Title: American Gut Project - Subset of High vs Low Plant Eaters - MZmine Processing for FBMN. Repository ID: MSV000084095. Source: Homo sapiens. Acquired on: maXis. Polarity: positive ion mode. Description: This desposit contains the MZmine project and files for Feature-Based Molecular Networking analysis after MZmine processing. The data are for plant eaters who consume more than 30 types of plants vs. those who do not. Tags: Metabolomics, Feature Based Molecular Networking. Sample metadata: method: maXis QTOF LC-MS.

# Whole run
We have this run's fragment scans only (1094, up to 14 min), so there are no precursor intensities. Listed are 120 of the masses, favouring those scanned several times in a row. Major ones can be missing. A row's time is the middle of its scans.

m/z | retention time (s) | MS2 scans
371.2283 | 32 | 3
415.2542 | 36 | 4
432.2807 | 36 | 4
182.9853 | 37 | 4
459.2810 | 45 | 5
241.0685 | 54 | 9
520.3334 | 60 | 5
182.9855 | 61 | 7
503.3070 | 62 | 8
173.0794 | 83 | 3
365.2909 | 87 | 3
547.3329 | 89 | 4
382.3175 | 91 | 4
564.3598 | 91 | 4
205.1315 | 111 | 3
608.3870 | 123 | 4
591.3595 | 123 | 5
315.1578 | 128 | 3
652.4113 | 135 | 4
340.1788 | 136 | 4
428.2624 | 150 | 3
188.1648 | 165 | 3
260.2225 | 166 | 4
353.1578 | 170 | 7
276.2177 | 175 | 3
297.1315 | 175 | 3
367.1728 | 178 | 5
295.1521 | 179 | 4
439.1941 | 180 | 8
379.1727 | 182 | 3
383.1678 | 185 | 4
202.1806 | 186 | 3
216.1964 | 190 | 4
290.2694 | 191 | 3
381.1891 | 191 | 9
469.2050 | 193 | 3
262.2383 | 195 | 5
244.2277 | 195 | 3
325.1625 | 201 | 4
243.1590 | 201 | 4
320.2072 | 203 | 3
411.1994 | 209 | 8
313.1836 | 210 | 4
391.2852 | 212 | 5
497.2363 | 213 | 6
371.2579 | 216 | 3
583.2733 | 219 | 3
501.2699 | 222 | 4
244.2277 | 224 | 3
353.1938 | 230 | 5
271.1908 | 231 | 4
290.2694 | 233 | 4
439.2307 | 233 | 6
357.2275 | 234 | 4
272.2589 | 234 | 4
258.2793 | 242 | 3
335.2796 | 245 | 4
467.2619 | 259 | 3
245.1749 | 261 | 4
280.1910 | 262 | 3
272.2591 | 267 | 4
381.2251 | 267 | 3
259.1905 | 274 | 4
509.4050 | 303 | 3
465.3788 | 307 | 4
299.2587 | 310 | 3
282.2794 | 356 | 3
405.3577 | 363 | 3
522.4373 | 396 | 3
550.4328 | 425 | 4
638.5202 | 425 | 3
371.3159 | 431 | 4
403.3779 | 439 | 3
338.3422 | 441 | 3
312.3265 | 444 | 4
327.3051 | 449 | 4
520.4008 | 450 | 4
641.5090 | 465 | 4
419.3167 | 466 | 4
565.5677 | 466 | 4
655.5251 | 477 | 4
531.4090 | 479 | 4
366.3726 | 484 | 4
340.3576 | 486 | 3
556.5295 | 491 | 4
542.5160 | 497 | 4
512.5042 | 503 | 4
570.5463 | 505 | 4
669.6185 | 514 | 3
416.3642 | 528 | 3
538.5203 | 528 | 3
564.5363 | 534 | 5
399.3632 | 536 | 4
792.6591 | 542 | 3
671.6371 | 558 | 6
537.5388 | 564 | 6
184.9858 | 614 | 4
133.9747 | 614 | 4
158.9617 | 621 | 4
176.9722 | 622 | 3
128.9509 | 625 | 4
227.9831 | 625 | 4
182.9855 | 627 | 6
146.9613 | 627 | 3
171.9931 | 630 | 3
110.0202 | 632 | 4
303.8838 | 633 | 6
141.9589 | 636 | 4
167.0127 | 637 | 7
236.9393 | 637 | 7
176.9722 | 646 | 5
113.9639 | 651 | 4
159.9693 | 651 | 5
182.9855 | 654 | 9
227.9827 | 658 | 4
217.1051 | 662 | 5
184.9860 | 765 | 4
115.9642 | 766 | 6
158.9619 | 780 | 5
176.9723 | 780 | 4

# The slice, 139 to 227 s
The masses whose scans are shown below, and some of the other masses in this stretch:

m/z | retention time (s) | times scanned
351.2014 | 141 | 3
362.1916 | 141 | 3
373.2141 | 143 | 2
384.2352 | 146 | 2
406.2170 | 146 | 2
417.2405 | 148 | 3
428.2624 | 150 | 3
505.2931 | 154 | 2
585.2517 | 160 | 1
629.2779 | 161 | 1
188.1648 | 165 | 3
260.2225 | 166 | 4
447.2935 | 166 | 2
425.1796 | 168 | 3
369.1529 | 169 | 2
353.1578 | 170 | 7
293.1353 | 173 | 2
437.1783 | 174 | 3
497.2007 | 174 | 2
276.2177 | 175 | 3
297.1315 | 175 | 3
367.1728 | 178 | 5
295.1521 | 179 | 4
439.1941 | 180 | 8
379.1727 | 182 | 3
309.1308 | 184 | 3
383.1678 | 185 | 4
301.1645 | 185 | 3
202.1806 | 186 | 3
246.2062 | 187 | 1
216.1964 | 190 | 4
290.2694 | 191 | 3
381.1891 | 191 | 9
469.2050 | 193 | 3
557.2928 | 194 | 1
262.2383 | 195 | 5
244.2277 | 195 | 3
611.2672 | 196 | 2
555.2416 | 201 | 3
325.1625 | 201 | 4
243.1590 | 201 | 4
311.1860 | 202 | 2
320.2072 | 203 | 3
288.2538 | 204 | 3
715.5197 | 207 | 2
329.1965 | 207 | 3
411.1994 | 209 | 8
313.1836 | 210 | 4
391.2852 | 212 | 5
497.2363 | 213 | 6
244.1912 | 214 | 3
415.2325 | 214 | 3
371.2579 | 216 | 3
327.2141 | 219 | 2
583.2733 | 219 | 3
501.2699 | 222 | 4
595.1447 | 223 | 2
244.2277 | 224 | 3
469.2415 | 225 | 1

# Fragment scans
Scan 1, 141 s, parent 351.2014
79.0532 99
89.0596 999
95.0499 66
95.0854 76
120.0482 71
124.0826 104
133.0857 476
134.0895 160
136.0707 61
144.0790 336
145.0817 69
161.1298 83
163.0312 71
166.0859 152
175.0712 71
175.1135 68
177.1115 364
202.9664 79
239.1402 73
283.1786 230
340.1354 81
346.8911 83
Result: Tentative composition C16H31O8+.
Annotated peaks:
- 89.0596 C4H9O2+
- 95.0499 C6H7O+
- 95.0854 C7H11+
- 133.0857 C6H13O3+
- 177.1115 C8H17O4+

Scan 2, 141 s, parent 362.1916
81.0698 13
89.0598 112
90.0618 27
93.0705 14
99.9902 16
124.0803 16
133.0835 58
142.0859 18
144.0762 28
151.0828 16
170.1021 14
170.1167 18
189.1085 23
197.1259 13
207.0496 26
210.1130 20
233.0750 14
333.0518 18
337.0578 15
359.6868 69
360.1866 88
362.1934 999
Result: Small ions: 144.0762 C5H10N3O2+, 93.0705 C7H9+, 89.0598 C4H9O2+, 81.0698 C6H9+. Often a marker: 89.0598 (polyethylene glycol unit); isomers are possible.

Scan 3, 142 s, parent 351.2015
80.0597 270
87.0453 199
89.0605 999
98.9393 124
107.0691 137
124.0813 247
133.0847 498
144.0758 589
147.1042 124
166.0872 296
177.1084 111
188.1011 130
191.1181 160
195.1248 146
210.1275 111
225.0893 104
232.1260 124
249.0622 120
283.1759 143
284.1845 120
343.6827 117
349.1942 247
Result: Tentative composition C16H31O8+. A better scan would help confirm this. Some main peaks are unassigned, so the spectrum may be mixed.

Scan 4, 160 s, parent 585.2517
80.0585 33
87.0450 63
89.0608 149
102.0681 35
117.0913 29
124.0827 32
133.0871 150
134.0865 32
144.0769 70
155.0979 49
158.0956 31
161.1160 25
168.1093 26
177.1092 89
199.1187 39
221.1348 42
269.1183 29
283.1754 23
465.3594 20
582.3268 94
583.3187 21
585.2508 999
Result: Small ions: 117.0913 C6H13O2+, 87.0450 C4H7O2+.

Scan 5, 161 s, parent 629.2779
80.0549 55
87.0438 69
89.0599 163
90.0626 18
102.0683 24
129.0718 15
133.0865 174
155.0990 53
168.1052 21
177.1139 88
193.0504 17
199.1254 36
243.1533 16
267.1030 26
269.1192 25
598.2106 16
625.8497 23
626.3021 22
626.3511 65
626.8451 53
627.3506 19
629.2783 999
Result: Small ions: 133.0865 C6H13O3+, 89.0599 C4H9O2+, 87.0438 C4H7O2+. Often a marker: 133.0865 (polyethylene glycol unit), 89.0599 (polyethylene glycol unit); isomers are possible.

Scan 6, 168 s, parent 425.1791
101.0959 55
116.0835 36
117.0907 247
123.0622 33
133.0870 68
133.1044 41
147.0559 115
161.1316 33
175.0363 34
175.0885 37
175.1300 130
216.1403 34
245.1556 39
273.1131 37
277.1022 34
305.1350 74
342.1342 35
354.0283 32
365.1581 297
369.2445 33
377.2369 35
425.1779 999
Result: Neutral losses: C2H4O2 to 365.1581.

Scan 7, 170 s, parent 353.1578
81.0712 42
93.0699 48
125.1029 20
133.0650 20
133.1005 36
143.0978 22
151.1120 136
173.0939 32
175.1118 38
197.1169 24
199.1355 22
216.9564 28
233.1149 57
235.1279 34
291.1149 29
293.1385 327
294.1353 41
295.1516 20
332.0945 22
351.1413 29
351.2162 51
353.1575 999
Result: Likely formula C16H26O7 ([M+Na]+, ion C16H26NaO7+).
Annotated peaks:
- 93.0699 C7H9+
- 133.0650 C9H9O+
- 133.1005 C10H13+
- 151.1120 C10H15O+
- 173.0939 C10H14NaO+
- 175.1118 C12H15O+
- 197.1169 C11H17O3+
- 233.1149 C12H18NaO3+
- 293.1385 C16H21O5+
- 295.1516 C14H24NaO5+ loss of C2H2O2
- 353.1575 precursor

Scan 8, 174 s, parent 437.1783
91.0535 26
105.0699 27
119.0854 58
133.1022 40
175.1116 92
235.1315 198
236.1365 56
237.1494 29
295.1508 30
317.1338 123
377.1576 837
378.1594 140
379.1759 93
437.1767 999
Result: Likely formula C20H30O9 ([M+Na]+, ion C20H30NaO9+). Class: Carboxylic acids and derivatives.
Candidates for C20H30O9 [M+Na]+, with the chance of each:
- C=C(CCOC(C)=O)CC1CC(OC(C)=O)C(OC(C)=O)C(CCOC(C)=O)O1 (0.11)
- CC(=O)OC(C)CC(CC(CC1CC2CC(CC(=O)O2)O1)OC(C)=O)OC(C)=O (in silico) (0.09)
- CC(=O)OC(C)CC(CC(CC1CC(OC(C)=O)C=CO1)OC(C)=O)OC(C)=O (in silico) (0.05)
- C=CC(CC(COC(C)=O)OC(C)=O)OC(C=C)CC(COC(C)=O)OC(C)=O (0.04)
- not listed (0.71)
Annotated peaks:
- 119.0854 C9H11+
- 133.1022 C10H13+
- 175.1116 C12H15O+
- 235.1315 C12H20NaO3+
- 377.1576 C18H26NaO7+ loss of C2H4O2
- 379.1759 C20H27O7+
- 437.1767 precursor

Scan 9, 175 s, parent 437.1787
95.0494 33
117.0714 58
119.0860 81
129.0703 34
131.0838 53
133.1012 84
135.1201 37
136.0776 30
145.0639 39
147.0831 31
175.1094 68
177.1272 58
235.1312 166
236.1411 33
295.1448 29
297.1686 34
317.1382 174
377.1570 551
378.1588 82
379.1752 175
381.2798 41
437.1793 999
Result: Likely formula C20H30O9 ([M+Na]+, ion C20H30NaO9+). Class: Carboxylic acids and derivatives.
Candidates for C20H30O9 [M+Na]+, with the chance of each:
- C=C(CCOC(C)=O)CC1CC(OC(C)=O)C(OC(C)=O)C(CCOC(C)=O)O1 (0.11)
- CC(=O)OC(C)CC(CC(CC1CC2CC(CC(=O)O2)O1)OC(C)=O)OC(C)=O (in silico) (0.09)
- CC(=O)OC(C)CC(CC(CC1CC(OC(C)=O)C=CO1)OC(C)=O)OC(C)=O (in silico) (0.05)
- C=CC(CC(COC(C)=O)OC(C)=O)OC(C=C)CC(COC(C)=O)OC(C)=O (0.04)
- not listed (0.71)
Annotated peaks:
- 95.0494 C6H7O+
- 119.0860 C9H11+
- 129.0703 C10H9+
- 133.1012 C10H13+
- 175.1094 C10H16NaO+
- 177.1272 C12H17O+
- 235.1312 C12H20NaO3+
- 317.1382 C18H21O5+
- 377.1570 C18H26NaO7+ loss of C2H4O2
- 437.1793 precursor

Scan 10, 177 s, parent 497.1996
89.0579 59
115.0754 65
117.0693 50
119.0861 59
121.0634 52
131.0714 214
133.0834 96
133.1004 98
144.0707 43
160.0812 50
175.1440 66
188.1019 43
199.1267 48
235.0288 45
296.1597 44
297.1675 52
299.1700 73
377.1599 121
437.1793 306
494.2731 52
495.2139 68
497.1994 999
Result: Neutral losses: C2H4O2 to 437.1793. Small ions: 133.1004 C10H13+, 119.0861 C9H11+, 117.0693 C9H9+.

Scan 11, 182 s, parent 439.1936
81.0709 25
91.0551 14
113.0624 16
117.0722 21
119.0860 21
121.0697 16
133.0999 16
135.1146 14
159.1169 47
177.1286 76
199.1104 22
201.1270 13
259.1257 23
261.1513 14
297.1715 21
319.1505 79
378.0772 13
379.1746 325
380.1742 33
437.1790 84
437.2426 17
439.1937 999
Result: Likely formula C20H32O9 ([M+Na]+, ion C20H32NaO9+). Class: Carboxylic acids and derivatives.
Candidates for C20H32O9 [M+Na]+, with the chance of each:
- CCCCC(OC(C)=O)C(OC(C)=O)C(OC(C)=O)C(CCCC=O)OC(C)=O (0.08)
- CC(=O)OC(C)CC(CC(CC1CC(OC(C)=O)CCO1)OC(C)=O)OC(C)=O (0.07)
- not listed (0.85)
Annotated peaks:
- 81.0709 C6H9+
- 91.0551 C7H7+
- 119.0860 C9H11+
- 159.1169 C12H15+
- 199.1104 C12H16NaO+
- 297.1715 C16H25O5+
- 319.1505 C16H24NaO5+
- 439.1937 precursor

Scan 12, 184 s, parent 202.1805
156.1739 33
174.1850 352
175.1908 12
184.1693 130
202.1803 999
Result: Likely formula C11H23NO2 ([M+H]+, ion C11H24NO2+).
Candidates for C11H23NO2 [M+H]+, with the chance of each:
- CCCCCCCCN(C=O)CCO (in silico) (0.18)
- not listed (0.82)
Annotated peaks:
- 156.1739 C10H22N+ loss of CH2O2
- 174.1850 C10H24NO+ loss of CO
- 184.1693 C11H22NO+ loss of H2O
- 202.1803 precursor

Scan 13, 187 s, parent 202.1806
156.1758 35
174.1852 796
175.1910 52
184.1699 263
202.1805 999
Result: Likely formula C11H23NO2 ([M+H]+, ion C11H24NO2+).
Candidates for C11H23NO2 [M+H]+, with the chance of each:
- CCCCCCCCN(C=O)CCO (in silico) (0.18)
- not listed (0.82)
Annotated peaks:
- 174.1852 C10H24NO+ loss of CO
- 184.1699 C11H22NO+ loss of H2O
- 202.1805 precursor

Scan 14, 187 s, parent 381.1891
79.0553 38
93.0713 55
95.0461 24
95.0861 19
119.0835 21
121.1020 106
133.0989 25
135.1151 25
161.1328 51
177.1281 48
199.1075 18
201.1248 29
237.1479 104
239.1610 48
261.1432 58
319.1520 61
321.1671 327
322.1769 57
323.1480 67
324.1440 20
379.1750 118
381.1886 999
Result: Likely formula C18H30O7 ([M+Na]+, ion C18H30NaO7+).
Candidates for C18H30O7 [M+Na]+, with the chance of each:
- 2-[6-(2,4-diacetyloxybutyl)-3-methyloxan-2-yl]ethyl acetate, CC(=O)OCCC(CC1CCC(C)C(CCOC(C)=O)O1)OC(C)=O (0.15)
- not listed (0.85)
Annotated peaks:
- 95.0461 C4H8NaO+
- 95.0861 C7H11+
- 121.1020 C9H13+
- 161.1328 C12H17+
- 177.1281 C12H17O+
- 201.1248 C12H18NaO+
- 237.1479 C14H21O3+
- 239.1610 C12H24NaO3+
- 319.1520 C16H24NaO5+ loss of C2H6O2
- 321.1671 C16H26NaO5+ loss of C2H4O2
- 381.1886 precursor

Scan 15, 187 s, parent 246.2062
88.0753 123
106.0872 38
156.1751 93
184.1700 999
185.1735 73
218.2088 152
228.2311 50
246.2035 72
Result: Formula candidates: C13H28NO3+, score 0.90. If right, neutral C13H27NO3, [M+H]+. If C13H28NO3+: assigned product ions: 184.1700 C11H22NO+, 156.1751 C10H22N+, 88.0753 C4H10NO+.

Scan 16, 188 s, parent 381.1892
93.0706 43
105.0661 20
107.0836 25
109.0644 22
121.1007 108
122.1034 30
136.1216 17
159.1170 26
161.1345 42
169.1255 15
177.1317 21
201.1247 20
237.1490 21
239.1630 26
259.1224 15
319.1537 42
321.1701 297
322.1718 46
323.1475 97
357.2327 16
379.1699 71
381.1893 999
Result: Likely formula C18H30O7 ([M+Na]+, ion C18H30NaO7+).
Candidates for C18H30O7 [M+Na]+, with the chance of each:
- 2-[6-(2,4-diacetyloxybutyl)-3-methyloxan-2-yl]ethyl acetate, CC(=O)OCCC(CC1CCC(C)C(CCOC(C)=O)O1)OC(C)=O (0.15)
- not listed (0.85)
Annotated peaks:
- 93.0706 C7H9+
- 109.0644 C7H9O+
- 121.1007 C9H13+
- 159.1170 C12H15+
- 201.1247 C12H18NaO+
- 237.1490 C14H21O3+
- 321.1701 C18H25O5+
- 381.1893 precursor

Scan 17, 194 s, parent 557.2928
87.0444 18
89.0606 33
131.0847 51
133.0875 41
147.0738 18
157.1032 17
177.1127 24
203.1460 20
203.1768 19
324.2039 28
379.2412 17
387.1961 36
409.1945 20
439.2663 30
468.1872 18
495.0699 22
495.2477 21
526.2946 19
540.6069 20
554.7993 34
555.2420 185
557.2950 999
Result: Small ions: 89.0606 C4H9O2+, 87.0444 C4H7O2+. Often a marker: 89.0606 (polyethylene glycol unit); isomers are possible.

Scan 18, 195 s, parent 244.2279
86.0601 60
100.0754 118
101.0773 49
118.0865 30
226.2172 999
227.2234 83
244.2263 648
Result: Likely formula C14H29NO2 ([M+H]+, ion C14H30NO2+).
Annotated peaks:
- 86.0601 C4H8NO+
- 100.0754 C5H10NO+
- 226.2172 C14H28NO+ loss of H2O
- 244.2263 precursor

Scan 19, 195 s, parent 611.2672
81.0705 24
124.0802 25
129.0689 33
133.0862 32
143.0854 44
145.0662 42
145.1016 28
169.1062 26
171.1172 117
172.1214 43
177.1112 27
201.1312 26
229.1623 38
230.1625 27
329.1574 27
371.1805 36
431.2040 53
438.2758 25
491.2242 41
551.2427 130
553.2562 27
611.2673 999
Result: Tentative composition C28H44NaO13+. A better scan would help confirm this.

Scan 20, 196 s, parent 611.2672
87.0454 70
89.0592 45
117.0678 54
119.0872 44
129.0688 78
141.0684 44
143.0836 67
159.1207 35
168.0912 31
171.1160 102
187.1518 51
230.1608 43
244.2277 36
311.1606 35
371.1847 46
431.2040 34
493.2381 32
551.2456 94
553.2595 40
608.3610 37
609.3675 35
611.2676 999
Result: Ion formula C28H44NaO13+; adduct and structure open.
Annotated peaks:
- 89.0592 C4H9O2+
- 171.1160 C13H15+
- 311.1606 C18H24NaO3+
- 371.1847 C20H28NaO5+
- 431.2040 C22H32NaO7+
- 493.2381 C24H38NaO9+
- 551.2456 C26H40NaO11+ loss of C2H4O2
- 553.2595 C26H42NaO11+ loss of C2H2O2
- 611.2676 precursor

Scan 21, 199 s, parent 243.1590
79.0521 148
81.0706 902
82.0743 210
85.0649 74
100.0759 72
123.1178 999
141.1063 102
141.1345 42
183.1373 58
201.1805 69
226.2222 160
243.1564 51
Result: Likely formula C13H22O4 ([M+H]+, ion C13H23O4+).
Annotated peaks:
- 81.0706 C6H9+
- 85.0649 C5H9O+
- 123.1178 C9H15+
- 183.1373 C11H19O2+ loss of C2H4O2
- 243.1564 precursor

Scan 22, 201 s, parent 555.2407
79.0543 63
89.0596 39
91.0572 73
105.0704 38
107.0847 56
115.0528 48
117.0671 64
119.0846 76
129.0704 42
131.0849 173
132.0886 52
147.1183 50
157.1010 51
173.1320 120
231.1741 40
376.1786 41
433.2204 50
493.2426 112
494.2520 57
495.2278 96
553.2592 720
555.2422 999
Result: Small ions: 173.1320 C13H17+, 157.1010 C12H13+, 131.0849 C10H11+, 129.0704 C10H9+, 107.0847 C8H11+, 105.0704 C8H9+, 89.0596 C4H9O2+, 79.0543 C6H7+.

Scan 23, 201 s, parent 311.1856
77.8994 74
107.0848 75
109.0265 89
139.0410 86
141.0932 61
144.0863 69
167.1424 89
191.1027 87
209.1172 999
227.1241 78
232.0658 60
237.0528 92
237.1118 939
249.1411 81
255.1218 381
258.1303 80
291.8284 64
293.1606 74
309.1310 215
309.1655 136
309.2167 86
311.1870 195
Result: Tentative composition C17H27O5+.
Annotated peaks:
- 107.0848 C8H11+
- 167.1424 C11H19O+
- 209.1172 C12H17O3+
- 237.1118 C13H17O4+ loss of C4H10O
- 255.1218 C13H19O5+ loss of C4H8
- 311.1870 precursor

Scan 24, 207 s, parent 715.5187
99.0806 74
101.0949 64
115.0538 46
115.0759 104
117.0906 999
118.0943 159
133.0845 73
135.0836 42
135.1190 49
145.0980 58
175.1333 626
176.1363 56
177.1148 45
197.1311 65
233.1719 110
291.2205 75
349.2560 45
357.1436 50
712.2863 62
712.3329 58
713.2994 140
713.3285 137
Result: [M+H]+ of C36H74O13, probably PPG (12), CC(O)COC(C)COC(C)COC(C)COC(C)COC(C)COC(C)COC(C)COC(C)COC(C)COC(C)COC(C)CO.
Candidates for C36H74O13 [M+H]+, with the chance of each:
- PPG (12), CC(O)COC(C)COC(C)COC(C)COC(C)COC(C)COC(C)COC(C)COC(C)COC(C)COC(C)COC(C)CO (0.81)
- not listed (0.19)
Annotated peaks:
- 99.0806 C6H11O+
- 115.0538 C9H7+
- 115.0759 C6H11O2+
- 117.0906 C6H13O2+
- 175.1333 C9H19O3+

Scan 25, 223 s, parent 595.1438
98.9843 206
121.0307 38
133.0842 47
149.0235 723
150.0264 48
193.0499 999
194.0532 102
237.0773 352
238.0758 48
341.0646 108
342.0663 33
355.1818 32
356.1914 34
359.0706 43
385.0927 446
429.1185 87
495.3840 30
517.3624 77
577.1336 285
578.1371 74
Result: Tentatively O=C(O)c1ccc(C(=O)OCCOC(=O)c2ccc(C(=O)OCCOC(=O)c3ccc(C(=O)OCCO)cc3)cc2)cc1 (C30H26O13, [M+H]+).
Candidates for C30H26O13 [M+H]+, with the chance of each:
- O=C(O)c1ccc(C(=O)OCCOC(=O)c2ccc(C(=O)OCCOC(=O)c3ccc(C(=O)OCCO)cc3)cc2)cc1 (0.58)
- not listed (0.42)
Annotated peaks:
- 149.0235 C8H5O3+
- 193.0499 C10H9O4+
- 237.0773 C12H13O5+
- 341.0646 C18H13O7+
- 385.0927 C20H17O8+
- 429.1185 C22H21O9+
- 577.1336 C30H25O12+ loss of H2O

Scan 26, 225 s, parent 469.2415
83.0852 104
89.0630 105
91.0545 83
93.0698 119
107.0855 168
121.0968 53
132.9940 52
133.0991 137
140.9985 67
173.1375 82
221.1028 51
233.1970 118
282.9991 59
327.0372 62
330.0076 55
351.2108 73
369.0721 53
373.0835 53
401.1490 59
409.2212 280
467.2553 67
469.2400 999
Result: Neutral losses: C2H4O2 to 409.2212. Small ions: 121.0968 C4H13N2O2+, 107.0855 C8H11+, 93.0698 C7H9+, 91.0545 C7H7+, 83.0852 C6H11+. Often a marker: 91.0545 (benzyl or tropylium); isomers are possible.

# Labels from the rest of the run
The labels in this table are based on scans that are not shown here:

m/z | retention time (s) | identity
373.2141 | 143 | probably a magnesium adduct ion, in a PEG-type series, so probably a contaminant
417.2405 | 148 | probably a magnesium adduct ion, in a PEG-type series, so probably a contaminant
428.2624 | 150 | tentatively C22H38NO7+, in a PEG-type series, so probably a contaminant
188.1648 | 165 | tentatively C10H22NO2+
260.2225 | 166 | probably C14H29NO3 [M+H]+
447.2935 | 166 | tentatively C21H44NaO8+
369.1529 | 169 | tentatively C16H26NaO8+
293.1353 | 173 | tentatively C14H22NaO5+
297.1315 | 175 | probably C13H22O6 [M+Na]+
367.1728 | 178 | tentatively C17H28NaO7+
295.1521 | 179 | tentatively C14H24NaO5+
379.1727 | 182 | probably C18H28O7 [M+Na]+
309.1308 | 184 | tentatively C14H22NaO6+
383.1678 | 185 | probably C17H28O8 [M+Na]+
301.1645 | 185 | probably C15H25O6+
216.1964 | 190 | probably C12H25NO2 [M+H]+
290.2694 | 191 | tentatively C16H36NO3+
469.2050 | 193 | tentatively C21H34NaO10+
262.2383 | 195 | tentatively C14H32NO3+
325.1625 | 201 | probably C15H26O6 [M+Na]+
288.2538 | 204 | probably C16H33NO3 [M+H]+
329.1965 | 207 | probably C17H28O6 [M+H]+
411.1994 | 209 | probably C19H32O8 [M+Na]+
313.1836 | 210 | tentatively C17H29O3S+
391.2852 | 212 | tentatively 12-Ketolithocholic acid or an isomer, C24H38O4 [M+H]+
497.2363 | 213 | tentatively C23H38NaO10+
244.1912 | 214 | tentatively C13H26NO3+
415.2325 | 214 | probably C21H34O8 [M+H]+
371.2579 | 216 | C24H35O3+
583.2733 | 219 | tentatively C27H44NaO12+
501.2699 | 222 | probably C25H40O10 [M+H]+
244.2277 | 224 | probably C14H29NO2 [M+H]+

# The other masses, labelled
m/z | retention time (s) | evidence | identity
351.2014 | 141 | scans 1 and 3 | tentatively C16H31O8+, in a PEG-type series, so probably a contaminant
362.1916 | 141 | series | likely a PEG-type polymer or detergent, one of a series 44.026 Da apart in neutral mass
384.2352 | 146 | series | likely a PEG-type polymer or detergent, one of a series 44.026 Da apart in neutral mass
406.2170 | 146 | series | likely a PEG-type polymer or detergent, one of a series 44.026 Da apart in neutral mass
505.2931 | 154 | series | likely a PEG-type polymer or detergent, one of a series 44.026 Da apart in neutral mass
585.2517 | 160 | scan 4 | not assigned
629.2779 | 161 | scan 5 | not assigned
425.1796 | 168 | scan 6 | not assigned
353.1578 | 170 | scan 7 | probably C16H26O7 [M+Na]+
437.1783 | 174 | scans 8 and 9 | probably C20H30O9 [M+Na]+
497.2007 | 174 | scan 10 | not assigned
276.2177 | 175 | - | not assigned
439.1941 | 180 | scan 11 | probably C20H32O9 [M+Na]+
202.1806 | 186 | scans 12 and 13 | probably C11H23NO2 [M+H]+
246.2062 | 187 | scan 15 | not assigned
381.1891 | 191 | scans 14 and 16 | probably C18H30O7 [M+Na]+
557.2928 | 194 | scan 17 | not assigned
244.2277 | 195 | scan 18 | probably C14H29NO2 [M+H]+
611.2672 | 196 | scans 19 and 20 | tentatively C28H44NaO13+
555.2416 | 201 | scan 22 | not assigned
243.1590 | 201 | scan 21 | probably C13H22O4 [M+H]+
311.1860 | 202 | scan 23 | tentatively C17H27O5+
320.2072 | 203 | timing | probably [M+NH4]+ of the molecule that gives 325.1625 (C15H26O6)
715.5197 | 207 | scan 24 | likely PPG (12), C36H74O13 [M+H]+, usually a lab contaminant
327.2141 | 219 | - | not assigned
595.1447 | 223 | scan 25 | tentatively O=C(O)c1ccc(C(=O)OCCOC(=O)c2ccc(C(=O)OCCOC(=O)c3ccc(C(=O)OCCO)cc3)cc2)cc1, C30H26O13 [M+H]+, usually a lab contaminant
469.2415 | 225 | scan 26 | not assigned

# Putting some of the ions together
- At 201 s, 2 masses probably come from one molecule, C15H26O6: 325.1625 [M+Na]+ and 320.2072 [M+NH4]+.